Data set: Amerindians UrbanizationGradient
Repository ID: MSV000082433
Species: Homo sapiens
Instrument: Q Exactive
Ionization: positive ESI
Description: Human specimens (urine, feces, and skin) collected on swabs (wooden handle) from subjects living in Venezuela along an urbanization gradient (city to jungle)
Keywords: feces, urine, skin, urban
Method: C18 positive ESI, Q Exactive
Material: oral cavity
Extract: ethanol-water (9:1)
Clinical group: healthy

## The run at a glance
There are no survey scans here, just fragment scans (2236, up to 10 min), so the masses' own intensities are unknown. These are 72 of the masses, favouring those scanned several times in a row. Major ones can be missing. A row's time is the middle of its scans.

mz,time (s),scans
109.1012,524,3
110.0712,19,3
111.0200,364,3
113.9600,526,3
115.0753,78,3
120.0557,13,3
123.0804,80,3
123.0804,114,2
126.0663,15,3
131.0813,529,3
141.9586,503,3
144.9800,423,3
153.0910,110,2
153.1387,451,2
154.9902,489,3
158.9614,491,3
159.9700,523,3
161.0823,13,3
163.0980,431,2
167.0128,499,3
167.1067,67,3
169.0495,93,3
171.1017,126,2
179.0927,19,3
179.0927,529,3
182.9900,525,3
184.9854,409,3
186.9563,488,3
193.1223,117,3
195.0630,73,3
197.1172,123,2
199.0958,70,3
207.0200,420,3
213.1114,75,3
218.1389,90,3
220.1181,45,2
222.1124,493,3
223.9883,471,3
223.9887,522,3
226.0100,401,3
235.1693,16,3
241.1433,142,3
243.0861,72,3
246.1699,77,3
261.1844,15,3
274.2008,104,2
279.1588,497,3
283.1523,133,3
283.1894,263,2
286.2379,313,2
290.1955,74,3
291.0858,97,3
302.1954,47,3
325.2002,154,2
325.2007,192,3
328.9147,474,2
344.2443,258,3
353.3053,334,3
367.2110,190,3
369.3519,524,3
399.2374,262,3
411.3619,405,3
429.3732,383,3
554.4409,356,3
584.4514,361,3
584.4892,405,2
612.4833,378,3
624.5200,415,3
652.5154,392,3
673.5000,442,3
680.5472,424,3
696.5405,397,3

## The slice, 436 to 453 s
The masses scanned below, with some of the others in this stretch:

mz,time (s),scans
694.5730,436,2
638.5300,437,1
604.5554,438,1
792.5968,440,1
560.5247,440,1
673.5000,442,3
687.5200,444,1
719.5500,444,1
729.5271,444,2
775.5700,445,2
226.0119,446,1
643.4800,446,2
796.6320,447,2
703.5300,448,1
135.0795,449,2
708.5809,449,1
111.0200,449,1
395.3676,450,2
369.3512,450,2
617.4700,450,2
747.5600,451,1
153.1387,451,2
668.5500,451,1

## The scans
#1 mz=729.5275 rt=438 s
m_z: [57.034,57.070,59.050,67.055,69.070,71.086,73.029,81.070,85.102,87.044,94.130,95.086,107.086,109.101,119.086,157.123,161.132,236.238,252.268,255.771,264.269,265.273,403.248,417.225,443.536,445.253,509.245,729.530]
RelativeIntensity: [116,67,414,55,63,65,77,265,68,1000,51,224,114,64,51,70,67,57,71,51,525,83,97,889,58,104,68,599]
Low-mass fragments fit 161.132 C12H17+, 157.123 C9H17O2+, 119.086 C9H11+, 109.101 C8H13+, 107.086 C8H11+, 95.086 C7H11+, 87.044 C4H7O2+, 85.102 C6H13+, 81.070 C6H9+, 73.029 C3H5O2+, 71.086 C5H11+, 69.070 C5H9+, 67.055 C5H7+, 59.050 C3H7O+, 57.070 C4H9+, 57.034 C3H5O+.

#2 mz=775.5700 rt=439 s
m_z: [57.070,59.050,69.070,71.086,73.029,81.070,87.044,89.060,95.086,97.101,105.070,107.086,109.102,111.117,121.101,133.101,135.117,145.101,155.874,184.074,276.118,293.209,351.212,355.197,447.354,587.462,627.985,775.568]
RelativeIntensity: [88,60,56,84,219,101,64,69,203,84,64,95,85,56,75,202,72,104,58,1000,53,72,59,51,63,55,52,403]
Low-mass fragments fit 145.101 C11H13+, 135.117 C10H15+, 111.117 C8H15+, 109.102 C8H13+, 107.086 C8H11+, 105.070 C8H9+, 97.101 C7H13+, 95.086 C7H11+, 89.060 C4H9O2+, 87.044 C4H7O2+, 81.070 C6H9+, 73.029 C3H5O2+, 71.086 C5H11+, 69.070 C5H9+, 59.050 C3H7O+, 57.070 C4H9+.

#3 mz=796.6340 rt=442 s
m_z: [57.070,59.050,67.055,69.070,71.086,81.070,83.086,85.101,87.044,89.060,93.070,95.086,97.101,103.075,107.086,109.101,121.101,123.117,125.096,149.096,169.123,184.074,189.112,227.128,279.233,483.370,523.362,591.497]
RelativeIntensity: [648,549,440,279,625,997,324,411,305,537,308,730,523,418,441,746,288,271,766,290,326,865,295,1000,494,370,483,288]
Low-mass fragments fit 169.123 C10H17O2+, 123.117 C9H15+, 109.101 C8H13+, 107.086 C8H11+, 97.101 C7H13+, 95.086 C7H11+, 93.070 C7H9+, 89.060 C4H9O2+, 87.044 C4H7O2+, 85.101 C6H13+, 83.086 C6H11+, 81.070 C6H9+, 71.086 C5H11+, 69.070 C5H9+, 67.055 C5H7+, 59.050 C3H7O+, 57.070 C4H9+.

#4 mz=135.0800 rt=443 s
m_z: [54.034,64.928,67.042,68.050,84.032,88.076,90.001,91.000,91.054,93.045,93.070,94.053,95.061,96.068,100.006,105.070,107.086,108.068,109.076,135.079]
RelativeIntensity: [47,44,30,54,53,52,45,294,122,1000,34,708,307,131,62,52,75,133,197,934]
Best ion formula, uncertain: C9H11O+. May be an in-source fragment. Much of the strong signal is not assigned to this ion.

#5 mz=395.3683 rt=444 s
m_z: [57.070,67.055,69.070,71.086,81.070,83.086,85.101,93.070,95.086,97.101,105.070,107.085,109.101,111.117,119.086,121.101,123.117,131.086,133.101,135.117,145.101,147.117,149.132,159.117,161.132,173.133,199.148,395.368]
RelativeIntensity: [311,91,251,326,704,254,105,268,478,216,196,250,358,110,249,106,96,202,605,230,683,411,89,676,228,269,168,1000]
Ion C29H47+, likely [M+H-2H2O]+ of C29H50O2; structure open. Estimated probability 0.86. Likely class: Steroids and steroid derivatives.
Peak assignments:
m/z 395.368 C29H47+ (precursor)
m/z 199.148 C15H19+
m/z 173.133 C13H17+
m/z 161.132 C12H17+
m/z 159.117 C12H15+
m/z 149.132 C11H17+
m/z 147.117 C11H15+
m/z 145.101 C11H13+
m/z 135.117 C10H15+
m/z 131.086 C10H11+
m/z 123.117 C9H15+
m/z 119.086 C9H11+
m/z 111.117 C8H15+
m/z 109.101 C8H13+
m/z 107.085 C8H11+
m/z 105.070 C8H9+
m/z 97.101 C7H13+
m/z 95.086 C7H11+
m/z 93.070 C7H9+
m/z 85.101 C6H13+
m/z 83.086 C6H11+
m/z 81.070 C6H9+
m/z 71.086 C5H11+
m/z 69.070 C5H9+
m/z 67.055 C5H7+
m/z 57.070 C4H9+

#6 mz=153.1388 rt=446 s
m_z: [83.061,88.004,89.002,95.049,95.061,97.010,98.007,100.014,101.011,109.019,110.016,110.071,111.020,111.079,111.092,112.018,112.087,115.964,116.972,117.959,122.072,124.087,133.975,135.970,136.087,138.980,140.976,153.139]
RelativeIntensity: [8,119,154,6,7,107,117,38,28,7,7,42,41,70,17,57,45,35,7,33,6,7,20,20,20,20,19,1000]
Composition C9H17N2+; not identified further. This scan alone may not settle the call.

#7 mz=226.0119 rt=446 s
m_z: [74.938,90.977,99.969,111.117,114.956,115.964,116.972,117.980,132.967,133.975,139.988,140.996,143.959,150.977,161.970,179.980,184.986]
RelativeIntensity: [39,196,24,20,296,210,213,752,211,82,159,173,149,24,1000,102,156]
Reads as inorganic or metal-containing ion. Estimated probability 0.80.

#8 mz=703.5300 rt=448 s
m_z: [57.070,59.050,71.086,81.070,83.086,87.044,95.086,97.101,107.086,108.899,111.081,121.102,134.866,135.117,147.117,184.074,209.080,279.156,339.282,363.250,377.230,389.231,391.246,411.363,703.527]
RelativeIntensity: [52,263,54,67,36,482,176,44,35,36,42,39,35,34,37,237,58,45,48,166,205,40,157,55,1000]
Low-mass fragments fit 147.117 C11H15+, 135.117 C10H15+, 111.081 C7H11O+, 107.086 C8H11+, 97.101 C7H13+, 95.086 C7H11+, 87.044 C4H7O2+, 83.086 C6H11+, 81.070 C6H9+, 71.086 C5H11+, 59.050 C3H7O+, 57.070 C4H9+.

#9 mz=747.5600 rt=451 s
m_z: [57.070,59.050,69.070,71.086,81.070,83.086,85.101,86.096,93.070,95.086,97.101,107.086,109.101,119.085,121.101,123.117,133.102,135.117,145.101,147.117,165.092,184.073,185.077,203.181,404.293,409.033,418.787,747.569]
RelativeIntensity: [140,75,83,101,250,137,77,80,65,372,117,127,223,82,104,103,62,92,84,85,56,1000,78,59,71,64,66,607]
Low-mass fragments fit 147.117 C11H15+, 145.101 C11H13+, 135.117 C10H15+, 123.117 C9H15+, 119.085 C9H11+, 109.101 C8H13+, 107.086 C8H11+, 97.101 C7H13+, 95.086 C7H11+, 93.070 C7H9+, 86.096 C5H12N+, 85.101 C6H13+, 83.086 C6H11+, 81.070 C6H9+, 71.086 C5H11+, 69.070 C5H9+, 59.050 C3H7O+, 57.070 C4H9+.

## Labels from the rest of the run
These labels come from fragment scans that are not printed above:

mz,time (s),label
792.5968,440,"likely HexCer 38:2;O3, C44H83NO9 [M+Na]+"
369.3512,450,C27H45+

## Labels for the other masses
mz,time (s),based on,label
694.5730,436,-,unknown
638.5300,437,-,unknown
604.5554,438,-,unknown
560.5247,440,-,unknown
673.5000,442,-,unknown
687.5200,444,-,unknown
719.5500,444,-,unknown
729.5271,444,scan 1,unknown
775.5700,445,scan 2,unknown
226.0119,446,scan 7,probably an inorganic or metal-containing ion
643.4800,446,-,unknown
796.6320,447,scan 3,unknown
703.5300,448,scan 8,unknown
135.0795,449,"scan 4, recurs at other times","tentatively C9H11O+ (the spectrum may be mixed) (perhaps background, or a peak's tail)"
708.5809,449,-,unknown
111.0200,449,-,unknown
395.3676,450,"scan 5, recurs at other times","probably C29H50O2 [M+H-2H2O]+ (perhaps background, or a peak's tail)"
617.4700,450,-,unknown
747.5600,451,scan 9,unknown
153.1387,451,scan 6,probably C9H17N2+
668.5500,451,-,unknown